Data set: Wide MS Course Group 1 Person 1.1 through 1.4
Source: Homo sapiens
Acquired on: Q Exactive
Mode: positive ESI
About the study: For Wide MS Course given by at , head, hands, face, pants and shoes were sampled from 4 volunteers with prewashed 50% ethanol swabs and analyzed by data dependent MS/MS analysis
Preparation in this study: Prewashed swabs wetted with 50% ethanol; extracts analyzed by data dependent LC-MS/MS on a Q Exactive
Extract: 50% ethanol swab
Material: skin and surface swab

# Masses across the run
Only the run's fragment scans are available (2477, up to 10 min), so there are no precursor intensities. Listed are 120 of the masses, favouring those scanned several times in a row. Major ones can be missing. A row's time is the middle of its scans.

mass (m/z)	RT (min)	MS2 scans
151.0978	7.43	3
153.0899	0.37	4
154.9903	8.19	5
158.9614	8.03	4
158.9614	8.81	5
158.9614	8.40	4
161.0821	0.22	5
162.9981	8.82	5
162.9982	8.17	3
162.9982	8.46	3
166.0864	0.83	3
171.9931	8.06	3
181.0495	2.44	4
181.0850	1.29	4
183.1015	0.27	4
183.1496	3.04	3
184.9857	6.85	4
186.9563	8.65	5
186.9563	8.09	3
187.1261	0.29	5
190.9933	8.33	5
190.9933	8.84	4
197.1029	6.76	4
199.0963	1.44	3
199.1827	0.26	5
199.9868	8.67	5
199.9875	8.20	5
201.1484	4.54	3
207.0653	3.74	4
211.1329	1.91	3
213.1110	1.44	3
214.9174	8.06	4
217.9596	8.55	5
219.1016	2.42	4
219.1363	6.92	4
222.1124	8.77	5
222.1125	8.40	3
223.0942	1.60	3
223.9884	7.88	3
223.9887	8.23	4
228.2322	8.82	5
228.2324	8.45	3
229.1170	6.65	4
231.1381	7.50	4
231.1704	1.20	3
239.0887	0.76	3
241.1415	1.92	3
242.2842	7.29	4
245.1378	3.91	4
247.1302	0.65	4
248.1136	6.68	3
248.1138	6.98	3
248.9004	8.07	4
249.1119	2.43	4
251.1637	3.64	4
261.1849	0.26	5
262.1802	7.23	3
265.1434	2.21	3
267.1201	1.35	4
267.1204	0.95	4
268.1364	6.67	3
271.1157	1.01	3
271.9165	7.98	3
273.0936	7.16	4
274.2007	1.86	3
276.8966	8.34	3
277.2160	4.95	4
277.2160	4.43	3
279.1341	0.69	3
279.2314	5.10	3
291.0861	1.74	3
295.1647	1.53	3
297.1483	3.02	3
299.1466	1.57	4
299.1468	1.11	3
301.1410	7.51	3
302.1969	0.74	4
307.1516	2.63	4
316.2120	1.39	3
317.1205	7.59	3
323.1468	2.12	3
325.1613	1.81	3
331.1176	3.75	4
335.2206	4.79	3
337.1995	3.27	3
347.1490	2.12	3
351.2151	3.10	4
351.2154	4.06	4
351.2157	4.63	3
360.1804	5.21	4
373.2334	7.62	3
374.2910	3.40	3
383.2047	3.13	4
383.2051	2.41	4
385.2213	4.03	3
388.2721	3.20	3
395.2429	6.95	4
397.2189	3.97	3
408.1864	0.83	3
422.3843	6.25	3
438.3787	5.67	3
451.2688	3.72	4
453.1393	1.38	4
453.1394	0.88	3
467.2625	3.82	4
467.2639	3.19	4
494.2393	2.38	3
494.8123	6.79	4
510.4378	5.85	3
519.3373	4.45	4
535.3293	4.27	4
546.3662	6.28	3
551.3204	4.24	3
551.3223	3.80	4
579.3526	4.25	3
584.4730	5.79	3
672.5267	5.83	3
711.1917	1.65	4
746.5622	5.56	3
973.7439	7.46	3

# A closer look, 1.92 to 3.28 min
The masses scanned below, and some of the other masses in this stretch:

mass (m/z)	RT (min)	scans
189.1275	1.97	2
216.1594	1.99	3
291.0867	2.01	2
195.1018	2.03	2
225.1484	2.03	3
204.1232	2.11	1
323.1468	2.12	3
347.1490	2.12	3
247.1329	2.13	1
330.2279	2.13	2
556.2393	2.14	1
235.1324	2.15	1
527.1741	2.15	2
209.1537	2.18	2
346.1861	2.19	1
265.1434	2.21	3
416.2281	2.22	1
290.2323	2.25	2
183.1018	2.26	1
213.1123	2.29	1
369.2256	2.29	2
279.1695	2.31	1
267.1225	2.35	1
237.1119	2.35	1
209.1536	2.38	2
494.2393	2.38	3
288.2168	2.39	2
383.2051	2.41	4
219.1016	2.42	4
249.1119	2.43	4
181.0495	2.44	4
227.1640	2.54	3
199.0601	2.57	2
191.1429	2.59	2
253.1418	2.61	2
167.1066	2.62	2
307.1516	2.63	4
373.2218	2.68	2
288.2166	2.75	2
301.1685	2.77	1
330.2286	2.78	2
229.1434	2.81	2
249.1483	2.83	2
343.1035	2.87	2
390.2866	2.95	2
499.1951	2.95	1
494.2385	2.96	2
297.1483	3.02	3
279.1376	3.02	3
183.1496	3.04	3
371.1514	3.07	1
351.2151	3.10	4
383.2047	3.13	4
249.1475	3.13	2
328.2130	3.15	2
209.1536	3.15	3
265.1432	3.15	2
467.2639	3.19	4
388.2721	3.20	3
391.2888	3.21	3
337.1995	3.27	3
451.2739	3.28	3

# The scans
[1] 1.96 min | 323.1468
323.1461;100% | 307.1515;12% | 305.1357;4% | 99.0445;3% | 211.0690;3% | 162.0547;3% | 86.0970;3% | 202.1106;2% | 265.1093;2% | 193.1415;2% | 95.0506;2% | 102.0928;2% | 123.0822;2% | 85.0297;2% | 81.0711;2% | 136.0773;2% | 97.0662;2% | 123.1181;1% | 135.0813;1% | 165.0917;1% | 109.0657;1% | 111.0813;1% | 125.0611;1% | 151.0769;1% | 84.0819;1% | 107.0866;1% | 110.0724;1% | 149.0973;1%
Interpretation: Neutral losses: H2O to 305.1357. Low-mass fragments fit 165.0917 C10H13O2+, 135.0813 C9H11O+, 111.0813 C7H11O+, 109.0657 C7H9O+, 99.0445 C5H7O2+, 86.0970 C5H12N+. No formula scored well. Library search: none.

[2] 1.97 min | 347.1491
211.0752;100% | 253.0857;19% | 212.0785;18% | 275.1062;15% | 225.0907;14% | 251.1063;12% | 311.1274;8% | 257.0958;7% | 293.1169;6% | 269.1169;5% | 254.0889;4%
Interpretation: Tentatively Oc1ccc2cc1-c1cc(ccc1O)CC(O)C(O)CC(O)C(O)C2 or a related isomer (C19H22O6, [M+H]+). Confidence 0.51.
Structure candidates for C19H22O6 [M+H]+, most likely first: Oc1ccc2cc1-c1cc(ccc1O)CC(O)C(O)CC(O)C(O)C2 (0.35) | Oc1ccc2cc1-c1cc(ccc1O)CC(O)C(O)C(O)CC(O)C2 (0.11) | something else (0.54)
Peaks: 211.0752: C14H11O2+ (loss of C5H12O4) | 225.0907: C15H13O2+ (loss of C4H10O4) | 251.1063: C17H15O2+ | 253.0857: C16H13O3+ | 257.0958: C19H13O+ | 269.1169: C17H17O3+ (loss of C2H6O3) | 275.1062: C19H15O2+ | 293.1169: C19H17O3+ (loss of 3 H2O) | 311.1274: C19H19O4+ (loss of 2 H2O)

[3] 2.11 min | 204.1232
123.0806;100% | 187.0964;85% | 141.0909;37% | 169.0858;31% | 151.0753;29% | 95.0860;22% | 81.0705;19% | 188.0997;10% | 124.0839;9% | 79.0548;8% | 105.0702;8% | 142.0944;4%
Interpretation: Ion formula C9H18NO4+; adduct and structure open. Confidence 1.00.
Peaks: 79.0548: C6H7+ | 81.0705: C6H9+ (loss of C3H9NO4) | 95.0860: C7H11+ (loss of C2H7NO4) | 105.0702: C8H9+ | 141.0909: C8H13O2+ (loss of CH5NO2) | 151.0753: C9H11O2+ (loss of 2 H2O + NH3) | 169.0858: C9H13O3+ (loss of H2O + NH3) | 187.0964: C9H15O4+ (loss of NH3)

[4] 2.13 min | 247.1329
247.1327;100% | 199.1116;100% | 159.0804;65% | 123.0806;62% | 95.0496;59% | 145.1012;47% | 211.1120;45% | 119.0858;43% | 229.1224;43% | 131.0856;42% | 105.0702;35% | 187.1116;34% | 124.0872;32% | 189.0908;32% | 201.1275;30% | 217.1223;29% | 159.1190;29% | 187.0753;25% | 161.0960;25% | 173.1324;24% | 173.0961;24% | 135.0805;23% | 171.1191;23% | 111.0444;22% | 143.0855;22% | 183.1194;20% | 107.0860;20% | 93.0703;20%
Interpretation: Ion formula C15H19O3+; adduct and structure open. Confidence 1.00.
Peaks: 93.0703: C7H9+ (loss of C8H10O3) | 95.0496: C6H7O+ (loss of C9H12O2) | 105.0702: C8H9+ (loss of C7H10O3) | 107.0860: C8H11+ (loss of C7H8O3) | 111.0444: C6H7O2+ (loss of C9H12O) | 119.0858: C9H11+ (loss of C6H8O3) | 131.0856: C10H11+ (loss of C5H8O3) | 135.0805: C9H11O+ (loss of C6H8O2) | 143.0855: C11H11+ (loss of C4H8O3) | 145.1012: C11H13+ (loss of C4H6O3) | 159.0804: C11H11O+ (loss of C4H8O2) | 161.0960: C11H13O+ (loss of C4H6O2) | 173.0961: C12H13O+ (loss of C3H6O2) | 173.1324: C13H17+ (loss of C2H2O3) | 187.0753: C12H11O2+ (loss of C3H8O) | 187.1116: C13H15O+ (loss of C2H4O2) | 189.0908: C12H13O2+ (loss of C3H6O) | 199.1116: C14H15O+ (loss of CH4O2) | 201.1275: C14H17O+ (loss of CH2O2) | 211.1120: C15H15O+ (loss of 2 H2O) | 217.1223: C14H17O2+ (loss of CH2O) | 229.1224: C15H17O2+ (loss of H2O) | 247.1327: C15H19O3+ (precursor)

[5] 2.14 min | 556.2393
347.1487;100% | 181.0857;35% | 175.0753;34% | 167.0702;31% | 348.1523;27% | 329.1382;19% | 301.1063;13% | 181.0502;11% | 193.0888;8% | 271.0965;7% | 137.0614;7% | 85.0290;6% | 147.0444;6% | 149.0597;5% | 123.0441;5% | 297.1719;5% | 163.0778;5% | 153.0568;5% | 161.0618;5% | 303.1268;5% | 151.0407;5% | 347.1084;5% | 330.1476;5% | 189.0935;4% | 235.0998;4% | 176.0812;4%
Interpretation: Ion C26H38NO12+, likely [M+NH4]+ of C26H34O12; structure open. Confidence 0.99. Class: 2-arylbenzofuran flavonoids.
Peaks: 85.0290: C4H5O2+ | 123.0441: C7H7O2+ | 147.0444: C9H7O2+ | 149.0597: C9H9O2+ | 167.0702: C9H11O3+ | 175.0753: C11H11O2+ | 181.0502: C9H9O4+ | 181.0857: C10H13O3+ | 271.0965: C16H15O4+ | 301.1063: C17H17O5+ | 329.1382: C19H21O5+ | 347.1487: C19H23O6+

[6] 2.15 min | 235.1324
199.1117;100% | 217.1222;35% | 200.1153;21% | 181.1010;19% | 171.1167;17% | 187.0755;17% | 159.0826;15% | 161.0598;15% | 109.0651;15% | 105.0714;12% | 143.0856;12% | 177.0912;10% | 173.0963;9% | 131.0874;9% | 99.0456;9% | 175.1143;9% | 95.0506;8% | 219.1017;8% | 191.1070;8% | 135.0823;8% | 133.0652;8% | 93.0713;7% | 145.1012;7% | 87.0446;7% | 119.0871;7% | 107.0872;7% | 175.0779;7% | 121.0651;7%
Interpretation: Ion C14H19O3+, likely [M+H]+ of C14H18O3; structure open. Confidence 0.96.
Peaks: 87.0446: C4H7O2+ (loss of C10H12O) | 109.0651: C7H9O+ (loss of C7H10O2) | 121.0651: C8H9O+ (loss of C6H10O2) | 133.0652: C9H9O+ (loss of C5H10O2) | 143.0856: C11H11+ (loss of C3H8O3) | 145.1012: C11H13+ (loss of C3H6O3) | 161.0598: C10H9O2+ (loss of C4H10O) | 171.1167: C13H15+ (loss of CH2O2 + H2O) | 173.0963: C12H13O+ (loss of C2H6O2) | 177.0912: C11H13O2+ (loss of C3H6O) | 181.1010: C14H13+ (loss of 3 H2O) | 187.0755: C12H11O2+ | 191.1070: C12H15O2+ (loss of C2H4O) | 199.1117: C14H15O+ (loss of 2 H2O) | 217.1222: C14H17O2+ (loss of H2O) | 219.1017: C13H15O3+ (loss of CH4)

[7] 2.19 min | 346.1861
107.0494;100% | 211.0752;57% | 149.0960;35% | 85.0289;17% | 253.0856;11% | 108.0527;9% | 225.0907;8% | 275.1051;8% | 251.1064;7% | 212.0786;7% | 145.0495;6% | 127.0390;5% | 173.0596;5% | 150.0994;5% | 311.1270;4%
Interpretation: Ion C16H28NO7+, likely [M+NH4]+ of C16H24O7; structure open. Confidence 0.99.
Structure candidates for C16H24O7 [M+NH4]+, most likely first: Rhododendrin, CC(CCc1ccc(O)cc1)OC1OC(CO)C(O)C(O)C1O (0.46) | CC(O)CCc1ccc(OC2OC(CO)C(O)C(O)C2O)cc1 (0.17) | something else (0.37)
Peaks: 85.0289: C4H5O2+ | 107.0494: C7H7O+ | 127.0390: C6H7O3+ | 145.0495: C6H9O4+ | 149.0960: C10H13O+ (loss of C6H15NO6) | 173.0596: C11H9O2+

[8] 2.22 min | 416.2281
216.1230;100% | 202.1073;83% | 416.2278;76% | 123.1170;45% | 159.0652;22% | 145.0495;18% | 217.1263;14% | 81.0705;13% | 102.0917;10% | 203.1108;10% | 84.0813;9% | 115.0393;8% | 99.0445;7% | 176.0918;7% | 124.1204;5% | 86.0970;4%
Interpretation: Ion C20H34NO8+, likely [M+H]+ of C20H33NO8; structure open. Confidence 0.95.
Peaks: 81.0705: C6H9+ | 84.0813: C5H10N+ | 86.0970: C5H12N+ | 99.0445: C5H7O2+ | 102.0917: C5H12NO+ | 115.0393: C5H7O3+ | 123.1170: C9H15+ | 145.0495: C6H9O4+ | 159.0652: C7H11O4+ | 176.0918: C7H14NO4+ | 202.1073: C9H16NO4+ | 216.1230: C10H18NO4+ | 416.2278: C20H34NO8+ (precursor)

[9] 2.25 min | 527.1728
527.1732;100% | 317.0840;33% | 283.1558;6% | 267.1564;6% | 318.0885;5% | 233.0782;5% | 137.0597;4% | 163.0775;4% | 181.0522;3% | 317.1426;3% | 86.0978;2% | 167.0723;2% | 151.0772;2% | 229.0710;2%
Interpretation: Ion C22H32NaO13+, likely [M+Na]+ of C22H32O13; structure open. Confidence 0.97.
Structure candidates for C22H32O13 [M+Na]+, most likely first: COc1cc(C=CCO)cc(OC)c1OC1OC(COC2OCC(O)(CO)C2O)C(O)C(O)C1O (0.17) | something else (0.83)
Peaks: 137.0597: C8H9O2+ | 229.0710: C10H13O6+ | 233.0782: C11H14NaO4+ | 267.1564: C13H24NaO4+ | 317.0840: C11H18NaO9+ | 527.1732: C22H32NaO13+ (precursor)

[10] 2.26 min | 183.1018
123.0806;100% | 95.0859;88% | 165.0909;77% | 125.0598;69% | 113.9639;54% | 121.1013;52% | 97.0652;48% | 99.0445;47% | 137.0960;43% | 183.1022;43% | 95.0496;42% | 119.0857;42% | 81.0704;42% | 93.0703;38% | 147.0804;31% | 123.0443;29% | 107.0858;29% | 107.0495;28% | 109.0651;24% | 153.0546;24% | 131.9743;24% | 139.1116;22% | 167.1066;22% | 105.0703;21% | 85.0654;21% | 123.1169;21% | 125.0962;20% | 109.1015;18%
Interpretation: Ion formula C10H15O3+; adduct and structure open. Confidence 1.00.
Peaks: 81.0704: C6H9+ (loss of C4H6O3) | 85.0654: C5H9O+ (loss of C5H6O2) | 93.0703: C7H9+ (loss of C3H6O3) | 95.0496: C6H7O+ (loss of C4H8O2) | 95.0859: C7H11+ (loss of C3H4O3) | 97.0652: C6H9O+ (loss of C4H6O2) | 99.0445: C5H7O2+ (loss of C5H8O) | 105.0703: C8H9+ (loss of C2H6O3) | 107.0495: C7H7O+ (loss of C3H8O2) | 107.0858: C8H11+ (loss of C2H4O3) | 109.0651: C7H9O+ (loss of C3H6O2) | 109.1015: C8H13+ (loss of C2H2O3) | 119.0857: C9H11+ (loss of CH2O2 + H2O) | 121.1013: C9H13+ (loss of CH2O3) | 123.0443: C7H7O2+ (loss of C3H8O) | 125.0598: C7H9O2+ (loss of C3H6O) | 137.0960: C9H13O+ (loss of CH2O2) | 139.1116: C9H15O+ (loss of CO2) | 147.0804: C10H11O+ (loss of 2 H2O) | 153.0546: C8H9O3+ (loss of C2H6) | 165.0909: C10H13O2+ (loss of H2O) | 183.1022: C10H15O3+ (precursor)

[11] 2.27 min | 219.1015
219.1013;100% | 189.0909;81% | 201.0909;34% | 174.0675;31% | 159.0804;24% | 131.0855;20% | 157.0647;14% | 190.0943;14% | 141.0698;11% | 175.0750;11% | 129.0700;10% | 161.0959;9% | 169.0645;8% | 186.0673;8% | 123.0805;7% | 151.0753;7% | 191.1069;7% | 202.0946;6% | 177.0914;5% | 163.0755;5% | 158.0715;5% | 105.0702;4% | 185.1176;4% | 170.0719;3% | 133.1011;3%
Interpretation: Ion formula C13H15O3+; adduct and structure open. Confidence 1.00.
Peaks: 105.0702: C8H9+ (loss of C5H6O3) | 129.0700: C10H9+ (loss of C3H6O3) | 131.0855: C10H11+ (loss of C3H4O3) | 133.1011: C10H13+ (loss of C3H2O3) | 141.0698: C11H9+ (loss of C2H6O3) | 151.0753: C9H11O2+ (loss of C4H4O) | 157.0647: C11H9O+ (loss of C2H6O2) | 159.0804: C11H11O+ (loss of C2H4O2) | 161.0959: C11H13O+ (loss of C2H2O2) | 163.0755: C10H11O2+ (loss of C3H4O) | 169.0645: C12H9O+ | 174.0675: C11H10O2+• | 175.0750: C11H11O2+ (loss of C2H4O) | 177.0914: C11H13O2+ (loss of C2H2O) | 189.0909: C12H13O2+ (loss of CH2O) | 191.1069: C12H15O2+ (loss of CO) | 201.0909: C13H13O2+ (loss of H2O) | 219.1013: C13H15O3+ (precursor)

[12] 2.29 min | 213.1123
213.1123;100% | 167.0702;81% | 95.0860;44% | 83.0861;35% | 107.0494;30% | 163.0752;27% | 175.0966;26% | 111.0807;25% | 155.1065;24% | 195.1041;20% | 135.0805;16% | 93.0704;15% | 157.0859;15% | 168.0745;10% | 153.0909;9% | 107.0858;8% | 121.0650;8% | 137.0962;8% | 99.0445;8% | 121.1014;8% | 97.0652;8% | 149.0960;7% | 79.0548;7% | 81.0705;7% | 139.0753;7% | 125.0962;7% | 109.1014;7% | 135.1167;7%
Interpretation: Ion formula C11H17O4+; adduct and structure open. Confidence 1.00.
Peaks: 79.0548: C6H7+ (loss of C5H10O4) | 81.0705: C6H9+ (loss of C5H8O4) | 83.0861: C6H11+ (loss of C5H6O4) | 93.0704: C7H9+ (loss of C4H8O4) | 95.0860: C7H11+ (loss of C4H6O4) | 97.0652: C6H9O+ (loss of C5H8O3) | 99.0445: C5H7O2+ (loss of C6H10O2) | 107.0494: C7H7O+ (loss of C4H10O3) | 107.0858: C8H11+ (loss of C3H6O4) | 109.1014: C8H13+ (loss of C3H4O4) | 111.0807: C7H11O+ (loss of C4H6O3) | 121.0650: C8H9O+ (loss of C3H8O3) | 121.1014: C9H13+ (loss of C2H4O4) | 135.0805: C9H11O+ (loss of C2H6O3) | 135.1167: C10H15+ (loss of CH2O4) | 137.0962: C9H13O+ (loss of C2H4O3) | 139.0753: C8H11O2+ (loss of C3H6O2) | 149.0960: C10H13O+ (loss of CH2O2 + H2O) | 153.0909: C9H13O2+ (loss of C2H4O2) | 155.1065: C9H15O2+ (loss of C2H2O2) | 157.0859: C8H13O3+ (loss of C3H4O) | 163.0752: C10H11O2+ | 167.0702: C9H11O3+ (loss of C2H6O) | 175.0966: C8H15O4+ (loss of C3H2) | 213.1123: C11H17O4+ (precursor)

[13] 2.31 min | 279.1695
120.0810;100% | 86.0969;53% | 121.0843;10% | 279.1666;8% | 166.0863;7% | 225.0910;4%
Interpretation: [M+H]+ of C15H22N2O3. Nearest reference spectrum H-Phe-Leu-OH, CC(C)CC(NC(=O)C(N)Cc1ccccc1)C(=O)O; the fit is partial, so an isomer is as likely. The isomer Phenylalanylisoleucine (CCC(C)C(NC(=O)C(N)Cc1ccccc1)C(=O)O) fits about as well. Class: Organic acids and derivatives / Carboxylic acids and derivatives.
Peaks: 86.0969: C5H12N+ (loss of C10H11NO3) | 120.0810: C8H10N+ (loss of C7H13NO3)

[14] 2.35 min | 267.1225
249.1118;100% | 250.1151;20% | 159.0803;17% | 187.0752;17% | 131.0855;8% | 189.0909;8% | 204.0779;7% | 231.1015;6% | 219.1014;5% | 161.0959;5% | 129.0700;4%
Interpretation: Ion C14H19O5+, likely [M+H]+ of C14H18O5; structure open. Confidence 0.95.
Peaks: 129.0700: C10H9+ (loss of C4H10O5) | 131.0855: C10H11+ (loss of C4H8O5) | 159.0803: C11H11O+ (loss of C3H8O4) | 161.0959: C11H13O+ (loss of C3H6O4) | 187.0752: C12H11O2+ | 189.0909: C12H13O2+ (loss of C2H6O3) | 219.1014: C13H15O3+ (loss of CH4O2) | 231.1015: C14H15O3+ (loss of 2 H2O) | 249.1118: C14H17O4+ (loss of H2O)

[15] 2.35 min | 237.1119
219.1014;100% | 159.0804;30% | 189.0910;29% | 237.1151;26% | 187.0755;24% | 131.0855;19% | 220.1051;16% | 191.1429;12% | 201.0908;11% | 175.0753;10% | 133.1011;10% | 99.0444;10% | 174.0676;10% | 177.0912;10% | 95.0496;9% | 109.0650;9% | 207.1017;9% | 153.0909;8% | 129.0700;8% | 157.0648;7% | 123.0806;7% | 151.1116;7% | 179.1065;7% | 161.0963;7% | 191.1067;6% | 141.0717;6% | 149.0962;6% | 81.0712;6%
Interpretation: Ion formula C13H17O4+; adduct and structure open. Confidence 0.99.
Peaks: 95.0496: C6H7O+ (loss of C7H10O3) | 99.0444: C5H7O2+ (loss of C8H10O2) | 109.0650: C7H9O+ (loss of C6H8O3) | 129.0700: C10H9+ (loss of C3H8O4) | 131.0855: C10H11+ (loss of C3H6O4) | 133.1011: C10H13+ (loss of C3H4O4) | 149.0962: C10H13O+ (loss of C3H4O3) | 151.1116: C10H15O+ (loss of C3H2O3) | 153.0909: C9H13O2+ (loss of C4H4O2) | 157.0648: C11H9O+ | 159.0804: C11H11O+ (loss of C2H6O3) | 161.0963: C11H13O+ (loss of C2H4O3) | 175.0753: C11H11O2+ (loss of C2H6O2) | 177.0912: C11H13O2+ (loss of C2H4O2) | 179.1065: C11H15O2+ (loss of C2H2O2) | 187.0755: C12H11O2+ | 189.0910: C12H13O2+ (loss of CH4O2) | 191.1067: C12H15O2+ (loss of CH2O2) | 201.0908: C13H13O2+ (loss of 2 H2O) | 207.1017: C12H15O3+ (loss of CH2O) | 219.1014: C13H15O3+ (loss of H2O) | 237.1151: C13H17O4+ (precursor)

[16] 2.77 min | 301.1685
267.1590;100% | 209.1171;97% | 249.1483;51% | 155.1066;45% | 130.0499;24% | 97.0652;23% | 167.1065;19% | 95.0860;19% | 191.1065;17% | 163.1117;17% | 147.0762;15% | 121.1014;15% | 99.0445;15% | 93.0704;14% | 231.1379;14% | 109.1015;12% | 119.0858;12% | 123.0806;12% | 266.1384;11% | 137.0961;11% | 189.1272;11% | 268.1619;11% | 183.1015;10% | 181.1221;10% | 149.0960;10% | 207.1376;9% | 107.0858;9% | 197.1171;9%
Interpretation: Low-mass fragments fit 121.1014 C9H13+, 119.0858 C9H11+, 109.1015 C8H13+, 107.0858 C8H11+, 99.0445 C5H7O2+, 97.0652 C6H9O+, 95.0860 C7H11+, 93.0704 C7H9+. No formula scored well. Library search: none.

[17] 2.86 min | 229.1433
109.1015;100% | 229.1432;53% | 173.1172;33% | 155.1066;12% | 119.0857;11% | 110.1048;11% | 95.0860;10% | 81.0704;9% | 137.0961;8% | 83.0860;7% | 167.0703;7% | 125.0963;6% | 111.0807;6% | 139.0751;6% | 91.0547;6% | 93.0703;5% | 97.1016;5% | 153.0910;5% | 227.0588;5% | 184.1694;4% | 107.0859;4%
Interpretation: Ion C12H21O4+, likely [M+H]+ of C12H20O4; structure open. Confidence 0.89.
Peaks: 81.0704: C6H9+ (loss of C6H12O4) | 83.0860: C6H11+ (loss of C6H10O4) | 91.0547: C7H7+ | 93.0703: C7H9+ (loss of C5H12O4) | 95.0860: C7H11+ (loss of C5H10O4) | 97.1016: C7H13+ (loss of C5H8O4) | 107.0859: C8H11+ (loss of C4H10O4) | 109.1015: C8H13+ (loss of C4H8O4) | 111.0807: C7H11O+ (loss of C5H10O3) | 119.0857: C9H11+ | 137.0961: C9H13O+ (loss of C3H8O3) | 139.0751: C8H11O2+ (loss of C4H10O2) | 153.0910: C9H13O2+ (loss of C3H8O2) | 155.1066: C9H15O2+ (loss of C3H6O2) | 167.0703: C9H11O3+ | 173.1172: C9H17O3+ (loss of C3H4O) | 229.1432: C12H21O4+ (precursor)

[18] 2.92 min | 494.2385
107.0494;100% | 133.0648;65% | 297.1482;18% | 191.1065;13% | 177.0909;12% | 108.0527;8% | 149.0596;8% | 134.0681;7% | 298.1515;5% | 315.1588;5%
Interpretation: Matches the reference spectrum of 1,7-bis(4-hydroxyphenyl)-5-[(2R,3R,4S,5S,6R)-3,4,5-trihydroxy-6-(hydroxymethyl)oxan-2-yl]oxyheptan-3-one. Formula C25H32O9, ion [M+NH4]+, structure O=C(CCc1ccc(O)cc1)CC(CCc1ccc(O)cc1)OC1OC(CO)C(O)C(O)C1O. A positional isomer or stereoisomer could give the same spectrum.
Peaks: 107.0494: C7H7O+ | 133.0648: C9H9O+ | 149.0596: C9H9O2+ | 177.0909: C11H13O2+ | 191.1065: C12H15O2+ | 297.1482: C19H21O3+ (loss of C6H15NO6) | 315.1588: C19H23O4+ (loss of C6H13NO5)

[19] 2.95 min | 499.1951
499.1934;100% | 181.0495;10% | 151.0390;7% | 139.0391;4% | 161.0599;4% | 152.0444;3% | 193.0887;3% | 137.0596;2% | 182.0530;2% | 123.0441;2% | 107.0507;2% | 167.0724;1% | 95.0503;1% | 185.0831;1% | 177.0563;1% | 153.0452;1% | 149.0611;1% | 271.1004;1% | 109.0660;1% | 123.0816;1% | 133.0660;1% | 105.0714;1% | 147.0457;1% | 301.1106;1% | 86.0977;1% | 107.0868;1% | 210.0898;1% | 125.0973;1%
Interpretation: Elutes with scan 18, and together they fit one molecule, C25H32O9, as [M+NH4]+ there and [M+Na]+ here. The ion is then C25H32NaO9+.
Peaks: 123.0441: C7H7O2+ | 137.0596: C8H9O2+ | 139.0391: C7H7O3+ | 151.0390: C8H7O3+ | 161.0599: C10H9O2+ | 181.0495: C9H9O4+ | 499.1934: C25H32NaO9+ (precursor)

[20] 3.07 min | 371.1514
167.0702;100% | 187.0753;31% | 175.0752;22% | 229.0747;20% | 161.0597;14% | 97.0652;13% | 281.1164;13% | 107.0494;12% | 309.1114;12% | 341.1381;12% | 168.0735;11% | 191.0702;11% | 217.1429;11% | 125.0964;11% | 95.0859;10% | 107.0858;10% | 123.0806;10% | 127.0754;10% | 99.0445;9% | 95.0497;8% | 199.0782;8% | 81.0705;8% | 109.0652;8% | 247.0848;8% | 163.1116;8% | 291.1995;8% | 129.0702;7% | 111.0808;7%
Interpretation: Low-mass fragments fit 129.0702 C10H9+, 127.0754 C7H11O2+, 111.0808 C7H11O+, 109.0652 C7H9O+, 107.0858 C8H11+, 107.0494 C7H7O+, 99.0445 C5H7O2+, 97.0652 C6H9O+, 95.0859 C7H11+, 95.0497 C6H7O+, 81.0705 C6H9+. Tentative formulas, best first: C18H27O6S+, score 0.14. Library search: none.

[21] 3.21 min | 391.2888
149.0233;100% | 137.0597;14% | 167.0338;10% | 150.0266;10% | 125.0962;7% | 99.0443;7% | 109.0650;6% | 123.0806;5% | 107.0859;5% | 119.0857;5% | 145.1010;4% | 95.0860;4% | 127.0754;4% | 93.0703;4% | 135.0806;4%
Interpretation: Low-mass fragments fit 109.0650 C7H9O+, 107.0859 C8H11+, 99.0443 C5H7O2+. Tentative formulas, best first: C21H43O4S+, score 0.09. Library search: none.

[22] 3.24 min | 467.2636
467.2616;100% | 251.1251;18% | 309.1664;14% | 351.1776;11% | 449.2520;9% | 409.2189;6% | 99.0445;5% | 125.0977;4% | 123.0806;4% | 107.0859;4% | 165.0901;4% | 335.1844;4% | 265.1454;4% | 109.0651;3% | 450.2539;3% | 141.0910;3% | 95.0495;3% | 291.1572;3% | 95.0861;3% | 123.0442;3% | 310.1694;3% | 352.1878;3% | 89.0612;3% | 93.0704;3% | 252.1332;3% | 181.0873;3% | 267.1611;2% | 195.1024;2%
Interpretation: Neutral losses: H2O to 449.2520. Low-mass fragments fit 123.0442 C7H7O2+, 109.0651 C7H9O+, 107.0859 C8H11+, 99.0445 C5H7O2+, 95.0861 C7H11+, 95.0495 C6H7O+, 93.0704 C7H9+. No formula scored well. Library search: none.

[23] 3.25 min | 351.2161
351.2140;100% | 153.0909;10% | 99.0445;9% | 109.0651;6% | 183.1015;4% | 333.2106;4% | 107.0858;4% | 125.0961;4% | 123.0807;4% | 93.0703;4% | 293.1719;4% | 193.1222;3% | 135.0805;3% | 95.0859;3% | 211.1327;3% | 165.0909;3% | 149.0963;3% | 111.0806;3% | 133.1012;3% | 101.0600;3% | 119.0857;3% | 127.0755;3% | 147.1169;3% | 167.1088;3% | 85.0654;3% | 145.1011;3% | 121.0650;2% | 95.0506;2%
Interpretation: Tentative formulas, best first: C20H31O5+, score 0.71. Under C20H31O5+: assigned product ions: 211.1327 C12H19O3+, 193.1222 C12H17O2+, 183.1015 C10H15O3+, 165.0909 C10H13O2+, 153.0909 C9H13O2+, 149.0963 C10H13O+, 147.1169 C11H15+, 145.1011 C11H13+, 135.0805 C9H11O+, 133.1012 C10H13+, 127.0755 C7H11O2+, 121.0650 C8H9O+, 119.0857 C9H11+, 111.0806 C7H11O+, 109.0651 C7H9O+, 107.0858 C8H11+, 101.0600 C5H9O2+, 99.0445 C5H7O2+, 95.0859 C7H11+, 93.0703 C7H9+, 85.0654 C5H9O+. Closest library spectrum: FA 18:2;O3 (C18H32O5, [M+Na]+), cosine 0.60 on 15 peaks; too weak to name it. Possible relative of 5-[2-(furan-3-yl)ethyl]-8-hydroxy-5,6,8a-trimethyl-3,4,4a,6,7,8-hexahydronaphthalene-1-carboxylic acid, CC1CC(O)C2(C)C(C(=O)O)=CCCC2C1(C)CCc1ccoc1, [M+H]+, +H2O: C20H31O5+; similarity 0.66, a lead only.

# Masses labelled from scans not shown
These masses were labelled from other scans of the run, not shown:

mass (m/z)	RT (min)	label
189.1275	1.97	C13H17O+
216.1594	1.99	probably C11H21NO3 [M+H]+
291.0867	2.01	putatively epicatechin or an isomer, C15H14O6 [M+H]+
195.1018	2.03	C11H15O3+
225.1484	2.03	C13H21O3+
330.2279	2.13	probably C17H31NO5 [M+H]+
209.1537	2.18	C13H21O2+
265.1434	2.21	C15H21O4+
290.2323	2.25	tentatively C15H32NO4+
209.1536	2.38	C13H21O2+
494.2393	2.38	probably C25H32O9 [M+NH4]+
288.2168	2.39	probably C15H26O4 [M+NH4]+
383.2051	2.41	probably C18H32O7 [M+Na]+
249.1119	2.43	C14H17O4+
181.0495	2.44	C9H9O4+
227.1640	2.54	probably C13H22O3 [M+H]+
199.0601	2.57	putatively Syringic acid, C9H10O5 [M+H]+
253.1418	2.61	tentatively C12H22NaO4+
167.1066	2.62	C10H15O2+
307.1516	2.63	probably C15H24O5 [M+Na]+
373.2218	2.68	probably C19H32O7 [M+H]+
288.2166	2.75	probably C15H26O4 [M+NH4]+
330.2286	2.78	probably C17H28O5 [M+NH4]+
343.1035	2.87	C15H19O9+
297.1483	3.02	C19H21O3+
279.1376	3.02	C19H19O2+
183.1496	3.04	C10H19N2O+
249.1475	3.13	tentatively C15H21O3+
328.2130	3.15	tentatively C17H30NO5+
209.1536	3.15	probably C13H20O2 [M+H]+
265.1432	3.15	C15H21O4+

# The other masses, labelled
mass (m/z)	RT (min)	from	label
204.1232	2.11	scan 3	C9H18NO4+
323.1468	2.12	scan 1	unlabelled
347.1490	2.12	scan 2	tentatively Oc1ccc2cc1-c1cc(ccc1O)CC(O)C(O)CC(O)C(O)C2 or an isomer, C19H22O6 [M+H]+
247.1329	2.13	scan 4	C15H19O3+
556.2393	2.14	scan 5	probably C26H34O12 [M+NH4]+
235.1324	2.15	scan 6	probably C14H18O3 [M+H]+
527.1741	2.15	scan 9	probably C22H32O13 [M+Na]+
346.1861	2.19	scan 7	probably C16H24O7 [M+NH4]+
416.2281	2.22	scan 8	probably C20H33NO8 [M+H]+
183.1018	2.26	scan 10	C10H15O3+
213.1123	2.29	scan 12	C11H17O4+
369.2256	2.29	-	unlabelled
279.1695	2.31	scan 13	tentatively H-Phe-Leu-OH or an isomer, C15H22N2O3 [M+H]+
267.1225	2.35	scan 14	probably C14H18O5 [M+H]+
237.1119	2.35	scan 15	C13H17O4+
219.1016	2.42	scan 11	C13H15O3+
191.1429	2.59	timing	probably [M+H-2H2O]+ of the molecule that gives 227.1640 (C13H22O3)
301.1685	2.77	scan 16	unlabelled
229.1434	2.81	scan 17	probably C12H20O4 [M+H]+
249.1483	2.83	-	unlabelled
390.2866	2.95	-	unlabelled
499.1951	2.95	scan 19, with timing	probably [M+Na]+ of the molecule that gives 494.2385 (C25H32O9)
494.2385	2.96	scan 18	putatively 1,7-bis(4-hydroxyphenyl)-5-[(2R,3R,4S,5S,6R)-3,4,5-trihydroxy-6-(hydroxymethyl)oxan-2-yl]oxyheptan-3-one or an isomer, C25H32O9 [M+NH4]+
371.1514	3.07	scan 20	unlabelled
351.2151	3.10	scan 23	unlabelled
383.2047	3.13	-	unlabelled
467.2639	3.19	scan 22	unlabelled
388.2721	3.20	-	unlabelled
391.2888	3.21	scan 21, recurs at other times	unlabelled (perhaps background, or a peak's tail)
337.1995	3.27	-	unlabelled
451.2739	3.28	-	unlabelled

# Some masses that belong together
- At 2.54 min, 2 masses probably come from one molecule, C13H22O3: 227.1640 [M+H]+ and 191.1429 [M+H-2H2O]+.
- At 2.96 min, 2 masses probably come from one molecule, putatively 1,7-bis(4-hydroxyphenyl)-5-[(2R,3R,4S,5S,6R)-3,4,5-trihydroxy-6-(hydroxymethyl)oxan-2-yl]oxyheptan-3-one or an isomer (C25H32O9): 494.2385 [M+NH4]+ and 499.1951 [M+Na]+.